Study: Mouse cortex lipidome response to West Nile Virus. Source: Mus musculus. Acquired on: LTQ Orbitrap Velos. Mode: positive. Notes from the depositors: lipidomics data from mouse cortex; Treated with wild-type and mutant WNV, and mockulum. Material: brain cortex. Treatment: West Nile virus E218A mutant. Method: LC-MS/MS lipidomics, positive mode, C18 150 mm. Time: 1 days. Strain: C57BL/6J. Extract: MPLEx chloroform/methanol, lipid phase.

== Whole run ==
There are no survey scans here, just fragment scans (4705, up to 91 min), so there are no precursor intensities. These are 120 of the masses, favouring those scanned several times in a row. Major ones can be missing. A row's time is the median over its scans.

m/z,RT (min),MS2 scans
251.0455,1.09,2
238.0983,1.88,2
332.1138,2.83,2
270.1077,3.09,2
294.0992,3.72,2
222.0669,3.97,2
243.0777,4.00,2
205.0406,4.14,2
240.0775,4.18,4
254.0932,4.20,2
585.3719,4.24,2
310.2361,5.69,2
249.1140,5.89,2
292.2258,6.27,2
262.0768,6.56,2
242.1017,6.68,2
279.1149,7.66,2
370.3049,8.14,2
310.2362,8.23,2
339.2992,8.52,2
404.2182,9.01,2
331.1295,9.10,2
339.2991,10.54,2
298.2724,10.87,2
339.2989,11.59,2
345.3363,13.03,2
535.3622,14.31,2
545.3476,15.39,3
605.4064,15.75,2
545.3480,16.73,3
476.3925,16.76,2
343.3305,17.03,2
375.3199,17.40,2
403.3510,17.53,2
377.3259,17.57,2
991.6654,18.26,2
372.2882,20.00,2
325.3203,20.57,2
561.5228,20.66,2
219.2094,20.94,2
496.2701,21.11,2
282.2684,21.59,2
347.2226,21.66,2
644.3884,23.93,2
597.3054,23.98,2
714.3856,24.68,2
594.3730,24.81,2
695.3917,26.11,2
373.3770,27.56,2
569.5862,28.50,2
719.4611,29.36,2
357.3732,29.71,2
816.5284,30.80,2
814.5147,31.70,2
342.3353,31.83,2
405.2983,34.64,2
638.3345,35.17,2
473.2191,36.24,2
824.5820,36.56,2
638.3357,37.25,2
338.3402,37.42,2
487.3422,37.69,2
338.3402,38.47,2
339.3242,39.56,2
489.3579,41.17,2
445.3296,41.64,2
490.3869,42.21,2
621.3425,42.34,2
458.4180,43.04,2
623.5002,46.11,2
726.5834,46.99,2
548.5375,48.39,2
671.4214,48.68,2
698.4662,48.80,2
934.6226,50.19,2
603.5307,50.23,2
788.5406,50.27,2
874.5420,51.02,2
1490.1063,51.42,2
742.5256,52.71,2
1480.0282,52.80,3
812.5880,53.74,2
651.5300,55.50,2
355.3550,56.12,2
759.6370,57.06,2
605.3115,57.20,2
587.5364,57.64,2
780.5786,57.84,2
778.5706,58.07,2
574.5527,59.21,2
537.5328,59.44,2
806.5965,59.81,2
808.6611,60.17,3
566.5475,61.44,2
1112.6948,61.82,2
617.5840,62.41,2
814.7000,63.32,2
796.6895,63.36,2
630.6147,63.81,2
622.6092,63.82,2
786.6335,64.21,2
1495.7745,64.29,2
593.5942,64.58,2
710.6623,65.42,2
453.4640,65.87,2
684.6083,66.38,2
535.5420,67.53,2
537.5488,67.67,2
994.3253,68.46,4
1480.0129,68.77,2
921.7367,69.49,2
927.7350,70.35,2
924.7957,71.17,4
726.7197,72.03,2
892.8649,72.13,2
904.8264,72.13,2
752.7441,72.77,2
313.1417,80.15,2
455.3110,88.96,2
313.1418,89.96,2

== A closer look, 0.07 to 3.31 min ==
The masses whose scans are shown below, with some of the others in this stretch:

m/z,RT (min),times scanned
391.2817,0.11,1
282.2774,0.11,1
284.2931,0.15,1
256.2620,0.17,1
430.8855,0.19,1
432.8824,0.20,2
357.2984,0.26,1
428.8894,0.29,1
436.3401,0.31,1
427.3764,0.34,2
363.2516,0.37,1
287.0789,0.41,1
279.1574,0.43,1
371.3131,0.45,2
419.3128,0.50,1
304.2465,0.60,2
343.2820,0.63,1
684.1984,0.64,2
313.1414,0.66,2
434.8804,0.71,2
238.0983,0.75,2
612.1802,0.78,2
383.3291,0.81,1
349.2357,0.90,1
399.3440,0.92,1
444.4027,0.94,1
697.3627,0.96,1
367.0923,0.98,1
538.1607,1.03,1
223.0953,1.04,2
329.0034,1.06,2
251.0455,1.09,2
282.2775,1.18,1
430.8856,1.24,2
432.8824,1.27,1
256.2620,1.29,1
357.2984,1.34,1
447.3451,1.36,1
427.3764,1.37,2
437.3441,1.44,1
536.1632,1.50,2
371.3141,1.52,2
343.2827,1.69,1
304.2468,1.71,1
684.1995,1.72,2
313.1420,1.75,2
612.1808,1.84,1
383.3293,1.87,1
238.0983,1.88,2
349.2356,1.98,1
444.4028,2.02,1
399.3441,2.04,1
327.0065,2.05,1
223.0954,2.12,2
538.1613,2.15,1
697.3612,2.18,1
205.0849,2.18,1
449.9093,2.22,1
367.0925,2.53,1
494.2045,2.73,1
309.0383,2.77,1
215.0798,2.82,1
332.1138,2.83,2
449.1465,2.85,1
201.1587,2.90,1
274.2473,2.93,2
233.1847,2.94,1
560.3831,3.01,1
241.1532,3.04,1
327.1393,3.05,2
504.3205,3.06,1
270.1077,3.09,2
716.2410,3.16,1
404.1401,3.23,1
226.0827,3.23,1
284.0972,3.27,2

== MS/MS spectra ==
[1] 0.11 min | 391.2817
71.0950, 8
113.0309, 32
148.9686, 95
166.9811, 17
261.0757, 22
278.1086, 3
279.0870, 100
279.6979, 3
Ion formula probably C24H39O4+. This scan alone may not settle the call. Much of the strong signal is not assigned to this ion.

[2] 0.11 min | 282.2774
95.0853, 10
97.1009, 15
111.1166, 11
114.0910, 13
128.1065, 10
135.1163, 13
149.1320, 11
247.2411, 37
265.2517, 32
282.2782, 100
A weak lead: FA 18:1 amide, C18H35NO, [M+H]+.
Peak formulas, by exact mass:
  95.0853 C7H11+
  97.1009 C7H13+
  111.1166 C8H15+
  114.0910 C6H12NO+
  128.1065 C7H14NO+
  135.1163 C10H15+
  149.1320 C11H17+
  247.2411 C18H31+ (loss of H2O + NH3)
  265.2517 C18H33O+ (loss of NH3)
  282.2782 C18H36NO+ precursor

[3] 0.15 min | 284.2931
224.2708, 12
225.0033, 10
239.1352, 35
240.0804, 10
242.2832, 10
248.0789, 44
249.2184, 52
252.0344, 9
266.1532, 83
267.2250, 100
Ion formula probably C18H38NO+. Much of the strong signal is not assigned to this ion.

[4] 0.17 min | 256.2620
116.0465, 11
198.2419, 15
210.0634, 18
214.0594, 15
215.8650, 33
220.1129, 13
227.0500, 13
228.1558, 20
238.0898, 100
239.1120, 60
Ion formula probably C16H34NO+. Much of the strong signal is not assigned to this ion.

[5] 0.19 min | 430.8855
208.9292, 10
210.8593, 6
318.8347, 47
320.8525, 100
Reads as inorganic or metal-containing ion.

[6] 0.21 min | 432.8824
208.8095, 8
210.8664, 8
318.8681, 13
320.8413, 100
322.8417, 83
Reads as inorganic or metal-containing ion. This scan alone may not settle the call.

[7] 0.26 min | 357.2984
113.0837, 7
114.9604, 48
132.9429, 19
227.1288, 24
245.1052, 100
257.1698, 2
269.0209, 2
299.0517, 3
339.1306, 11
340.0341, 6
Ion formula probably C21H41O4+. This scan alone may not settle the call. Much of the strong signal is not assigned to this ion.

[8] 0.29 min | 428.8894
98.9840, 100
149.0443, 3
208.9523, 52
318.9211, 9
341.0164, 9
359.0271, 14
Likely Tris(1,3-dichloro-2-propyl) phosphate, O=P(OC(CCl)CCl)(OC(CCl)CCl)OC(CCl)CCl or a close isomer (C9H15Cl6O4P, [M+H]+). Likely class: Organic phosphoric acids and derivatives.
Ranked candidates for C9H15Cl6O4P [M+H]+:
  Tris(1,3-dichloro-2-propyl) phosphate, O=P(OC(CCl)CCl)(OC(CCl)CCl)OC(CCl)CCl 40%
  other 60%
Peak formulas, by exact mass:
  208.9523 C3H8Cl2O4P+

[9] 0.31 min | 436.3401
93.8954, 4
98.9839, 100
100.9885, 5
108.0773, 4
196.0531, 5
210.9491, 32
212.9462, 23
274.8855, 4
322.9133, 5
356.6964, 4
Ion formula probably C26H46NO4+. This scan alone may not settle the call. Much of the strong signal is not assigned to this ion.

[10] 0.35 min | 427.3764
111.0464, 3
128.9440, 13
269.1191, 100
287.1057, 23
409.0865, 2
Composition C26H51O4+; not identified further. This scan alone may not settle the call. Much of the strong signal is not assigned to this ion.

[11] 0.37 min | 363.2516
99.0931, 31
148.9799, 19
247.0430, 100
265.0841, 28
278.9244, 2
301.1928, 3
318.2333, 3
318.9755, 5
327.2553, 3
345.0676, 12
Ion formula probably C22H35O4+. This scan alone may not settle the call. Much of the strong signal is not assigned to this ion.

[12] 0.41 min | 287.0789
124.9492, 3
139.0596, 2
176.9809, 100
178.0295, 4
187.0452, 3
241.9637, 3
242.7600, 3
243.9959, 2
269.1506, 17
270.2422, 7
Ion formula probably C10H15N4O4S+. This scan alone may not settle the call. Much of the strong signal is not assigned to this ion.

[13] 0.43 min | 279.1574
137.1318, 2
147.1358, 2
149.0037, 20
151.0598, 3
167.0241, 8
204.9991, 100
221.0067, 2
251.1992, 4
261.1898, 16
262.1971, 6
Composition C16H23O4+; not identified further. This scan alone may not settle the call. Much of the strong signal is not assigned to this ion.

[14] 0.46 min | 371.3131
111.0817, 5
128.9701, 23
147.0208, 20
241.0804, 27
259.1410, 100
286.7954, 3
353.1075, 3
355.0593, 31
Composition C22H43O4+; not identified further. This scan alone may not settle the call. Much of the strong signal is not assigned to this ion.

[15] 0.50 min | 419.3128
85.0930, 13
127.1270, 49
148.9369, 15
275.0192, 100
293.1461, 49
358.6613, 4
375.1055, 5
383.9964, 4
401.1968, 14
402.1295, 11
Ion formula probably C26H43O4+. This scan alone may not settle the call. Much of the strong signal is not assigned to this ion.

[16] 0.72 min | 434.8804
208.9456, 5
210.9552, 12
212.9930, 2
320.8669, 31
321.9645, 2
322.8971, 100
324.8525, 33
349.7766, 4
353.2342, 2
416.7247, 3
Reads as inorganic or metal-containing ion. This scan alone may not settle the call.

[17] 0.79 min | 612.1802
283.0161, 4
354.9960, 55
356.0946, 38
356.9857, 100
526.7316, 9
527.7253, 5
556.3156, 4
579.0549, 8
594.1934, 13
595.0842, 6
Reads as siloxane background ion. This scan alone may not settle the call.

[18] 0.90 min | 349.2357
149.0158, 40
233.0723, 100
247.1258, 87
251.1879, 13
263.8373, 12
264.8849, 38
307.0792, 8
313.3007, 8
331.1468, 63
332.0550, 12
Ion formula probably C21H33O4+. This scan alone may not settle the call. Much of the strong signal is not assigned to this ion.

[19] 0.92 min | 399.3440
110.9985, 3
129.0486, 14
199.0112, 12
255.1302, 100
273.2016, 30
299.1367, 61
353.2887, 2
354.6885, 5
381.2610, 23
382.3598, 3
Ion formula probably C24H47O4+. This scan alone may not settle the call. Much of the strong signal is not assigned to this ion.

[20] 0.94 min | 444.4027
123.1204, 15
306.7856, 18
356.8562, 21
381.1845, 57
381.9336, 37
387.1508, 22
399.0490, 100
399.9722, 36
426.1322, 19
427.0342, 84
Ion formula probably C26H54NO4+. Much of the strong signal is not assigned to this ion.

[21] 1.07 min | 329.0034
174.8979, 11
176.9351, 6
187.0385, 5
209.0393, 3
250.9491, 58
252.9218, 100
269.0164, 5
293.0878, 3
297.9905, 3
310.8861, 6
Reads as inorganic or metal-containing ion. This scan alone may not settle the call.

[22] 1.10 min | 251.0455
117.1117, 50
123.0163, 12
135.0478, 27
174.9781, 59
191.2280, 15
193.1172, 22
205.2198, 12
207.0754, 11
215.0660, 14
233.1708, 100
Reads as inorganic or metal-containing ion. This scan alone may not settle the call.

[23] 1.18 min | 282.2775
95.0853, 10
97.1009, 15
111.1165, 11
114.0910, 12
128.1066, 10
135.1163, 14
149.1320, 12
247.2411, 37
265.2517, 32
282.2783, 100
A weak lead: FA 18:1 amide, C18H35NO, [M+H]+.
Peak formulas, by exact mass:
  95.0853 C7H11+
  97.1009 C7H13+
  111.1165 C8H15+
  114.0910 C6H12NO+
  128.1066 C7H14NO+
  135.1163 C10H15+
  149.1320 C11H17+
  247.2411 C18H31+ (loss of H2O + NH3)
  265.2517 C18H33O+ (loss of NH3)
  282.2783 C18H36NO+ precursor

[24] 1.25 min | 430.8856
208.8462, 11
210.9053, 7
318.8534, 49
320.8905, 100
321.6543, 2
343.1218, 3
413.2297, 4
Reads as inorganic or metal-containing ion. This scan alone may not settle the call.

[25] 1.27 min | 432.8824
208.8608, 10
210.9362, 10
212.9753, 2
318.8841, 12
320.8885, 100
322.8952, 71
Reads as inorganic or metal-containing ion. This scan alone may not settle the call.

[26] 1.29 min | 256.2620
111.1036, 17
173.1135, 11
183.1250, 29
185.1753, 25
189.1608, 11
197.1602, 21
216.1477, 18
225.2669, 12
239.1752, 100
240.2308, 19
Ion formula probably C16H34NO+. Much of the strong signal is not assigned to this ion.

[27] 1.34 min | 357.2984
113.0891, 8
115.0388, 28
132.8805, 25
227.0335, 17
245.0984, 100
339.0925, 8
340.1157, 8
Ion formula probably C21H41O4+. This scan alone may not settle the call. Much of the strong signal is not assigned to this ion.

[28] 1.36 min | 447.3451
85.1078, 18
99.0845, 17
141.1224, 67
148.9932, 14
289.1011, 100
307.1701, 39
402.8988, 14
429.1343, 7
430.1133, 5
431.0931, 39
Ion formula probably C28H47O4+. This scan alone may not settle the call. Much of the strong signal is not assigned to this ion.

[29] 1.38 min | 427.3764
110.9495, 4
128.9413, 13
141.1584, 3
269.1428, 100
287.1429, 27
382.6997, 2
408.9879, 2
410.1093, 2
Composition C26H51O4+; not identified further. This scan alone may not settle the call. Much of the strong signal is not assigned to this ion.

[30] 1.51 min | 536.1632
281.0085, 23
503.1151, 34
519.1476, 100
Reads as siloxane background ion. This scan alone may not settle the call.

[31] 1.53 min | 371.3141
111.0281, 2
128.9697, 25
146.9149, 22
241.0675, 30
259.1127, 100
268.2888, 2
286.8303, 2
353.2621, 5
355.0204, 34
Composition C22H43O4+; not identified further. This scan alone may not settle the call. Much of the strong signal is not assigned to this ion.

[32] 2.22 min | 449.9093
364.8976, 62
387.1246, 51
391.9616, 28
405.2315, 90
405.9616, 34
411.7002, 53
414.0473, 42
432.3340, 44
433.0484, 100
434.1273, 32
Unassigned.

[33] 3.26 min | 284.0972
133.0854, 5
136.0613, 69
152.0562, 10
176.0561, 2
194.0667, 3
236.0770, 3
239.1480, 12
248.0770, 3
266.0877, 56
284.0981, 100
Likely formula C10H13N5O5 ([M+H]+, ion C10H14N5O5+).
Peak formulas, by exact mass:
  136.0613 C5H6N5+
  152.0562 C5H6N5O+
  194.0667 C7H8N5O2+ (loss of C3H6O3)
  236.0770 C9H10N5O3+ (loss of CH4O2)
  266.0877 C10H12N5O4+ (loss of H2O)
  284.0981 C10H14N5O5+ precursor

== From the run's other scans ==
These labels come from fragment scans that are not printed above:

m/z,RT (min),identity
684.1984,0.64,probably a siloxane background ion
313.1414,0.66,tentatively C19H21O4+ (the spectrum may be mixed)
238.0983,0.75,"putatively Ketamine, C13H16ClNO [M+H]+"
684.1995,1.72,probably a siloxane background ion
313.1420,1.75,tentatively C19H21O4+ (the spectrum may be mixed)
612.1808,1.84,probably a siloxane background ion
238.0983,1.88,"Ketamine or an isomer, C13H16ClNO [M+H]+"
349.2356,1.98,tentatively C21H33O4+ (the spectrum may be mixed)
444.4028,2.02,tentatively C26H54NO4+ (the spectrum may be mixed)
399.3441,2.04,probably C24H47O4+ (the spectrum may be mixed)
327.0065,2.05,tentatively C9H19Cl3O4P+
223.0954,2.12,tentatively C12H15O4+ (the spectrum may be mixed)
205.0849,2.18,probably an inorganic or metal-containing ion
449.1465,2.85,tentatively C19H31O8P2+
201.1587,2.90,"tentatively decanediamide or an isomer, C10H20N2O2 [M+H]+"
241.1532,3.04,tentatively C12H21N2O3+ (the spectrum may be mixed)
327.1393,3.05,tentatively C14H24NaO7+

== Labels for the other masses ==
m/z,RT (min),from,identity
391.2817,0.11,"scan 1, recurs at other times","tentatively C24H39O4+ (the spectrum may be mixed) (perhaps background, or a peak's tail)"
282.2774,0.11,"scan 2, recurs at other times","tentatively FA 18:1 amide, C18H35NO [M+H]+, usually a lab contaminant (perhaps background, or a peak's tail)"
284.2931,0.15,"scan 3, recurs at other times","tentatively C18H38NO+ (the spectrum may be mixed) (perhaps background, or a peak's tail)"
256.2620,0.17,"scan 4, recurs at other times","tentatively C16H34NO+ (the spectrum may be mixed) (perhaps background, or a peak's tail)"
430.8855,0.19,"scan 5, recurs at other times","probably an inorganic or metal-containing ion (perhaps background, or a peak's tail)"
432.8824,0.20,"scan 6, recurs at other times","probably an inorganic or metal-containing ion (perhaps background, or a peak's tail)"
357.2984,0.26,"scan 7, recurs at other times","tentatively C21H41O4+ (the spectrum may be mixed) (perhaps background, or a peak's tail)"
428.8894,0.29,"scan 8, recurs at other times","likely Tris(1,3-dichloro-2-propyl) phosphate or an isomer, C9H15Cl6O4P [M+H]+, usually a lab contaminant (perhaps background, or a peak's tail)"
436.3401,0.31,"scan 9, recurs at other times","tentatively C26H46NO4+ (the spectrum may be mixed) (perhaps background, or a peak's tail)"
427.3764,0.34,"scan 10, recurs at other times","probably C26H51O4+ (the spectrum may be mixed) (perhaps background, or a peak's tail)"
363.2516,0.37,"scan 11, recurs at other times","tentatively C22H35O4+ (the spectrum may be mixed) (perhaps background, or a peak's tail)"
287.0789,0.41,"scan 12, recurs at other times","tentatively C10H15N4O4S+ (the spectrum may be mixed) (perhaps background, or a peak's tail)"
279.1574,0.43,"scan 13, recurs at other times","probably C16H23O4+ (the spectrum may be mixed) (perhaps background, or a peak's tail)"
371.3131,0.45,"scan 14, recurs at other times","probably C22H43O4+ (the spectrum may be mixed) (perhaps background, or a peak's tail)"
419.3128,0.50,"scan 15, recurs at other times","tentatively C26H43O4+ (the spectrum may be mixed) (perhaps background, or a peak's tail)"
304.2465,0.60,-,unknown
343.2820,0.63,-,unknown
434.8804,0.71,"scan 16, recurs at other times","probably an inorganic or metal-containing ion (perhaps background, or a peak's tail)"
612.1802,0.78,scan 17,probably a siloxane background ion
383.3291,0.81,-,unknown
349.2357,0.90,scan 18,tentatively C21H33O4+ (the spectrum may be mixed)
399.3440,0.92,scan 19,tentatively C24H47O4+ (the spectrum may be mixed)
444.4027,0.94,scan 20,tentatively C26H54NO4+ (the spectrum may be mixed)
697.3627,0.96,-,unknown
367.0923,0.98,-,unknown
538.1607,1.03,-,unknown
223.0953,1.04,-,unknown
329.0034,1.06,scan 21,probably an inorganic or metal-containing ion
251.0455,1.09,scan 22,probably an inorganic or metal-containing ion
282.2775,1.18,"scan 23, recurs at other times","tentatively FA 18:1 amide, C18H35NO [M+H]+, usually a lab contaminant (perhaps background, or a peak's tail)"
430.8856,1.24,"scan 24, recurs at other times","probably an inorganic or metal-containing ion (perhaps background, or a peak's tail)"
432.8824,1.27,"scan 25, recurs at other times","probably an inorganic or metal-containing ion (perhaps background, or a peak's tail)"
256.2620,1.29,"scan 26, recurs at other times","tentatively C16H34NO+ (the spectrum may be mixed) (perhaps background, or a peak's tail)"
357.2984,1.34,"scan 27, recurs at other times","tentatively C21H41O4+ (the spectrum may be mixed) (perhaps background, or a peak's tail)"
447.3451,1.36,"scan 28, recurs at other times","tentatively C28H47O4+ (the spectrum may be mixed) (perhaps background, or a peak's tail)"
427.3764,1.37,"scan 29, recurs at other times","probably C26H51O4+ (the spectrum may be mixed) (perhaps background, or a peak's tail)"
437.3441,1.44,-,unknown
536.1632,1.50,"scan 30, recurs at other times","probably a siloxane background ion (perhaps background, or a peak's tail)"
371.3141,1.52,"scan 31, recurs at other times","probably C22H43O4+ (the spectrum may be mixed) (perhaps background, or a peak's tail)"
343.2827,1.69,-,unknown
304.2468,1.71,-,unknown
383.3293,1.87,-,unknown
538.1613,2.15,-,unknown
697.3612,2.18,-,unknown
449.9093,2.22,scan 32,unknown
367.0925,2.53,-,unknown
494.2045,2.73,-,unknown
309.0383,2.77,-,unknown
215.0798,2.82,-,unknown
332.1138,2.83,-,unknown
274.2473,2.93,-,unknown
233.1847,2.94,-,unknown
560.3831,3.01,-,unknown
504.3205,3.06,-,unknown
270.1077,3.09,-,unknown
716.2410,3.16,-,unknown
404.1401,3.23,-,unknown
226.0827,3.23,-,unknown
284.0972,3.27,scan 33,probably C10H13N5O5 [M+H]+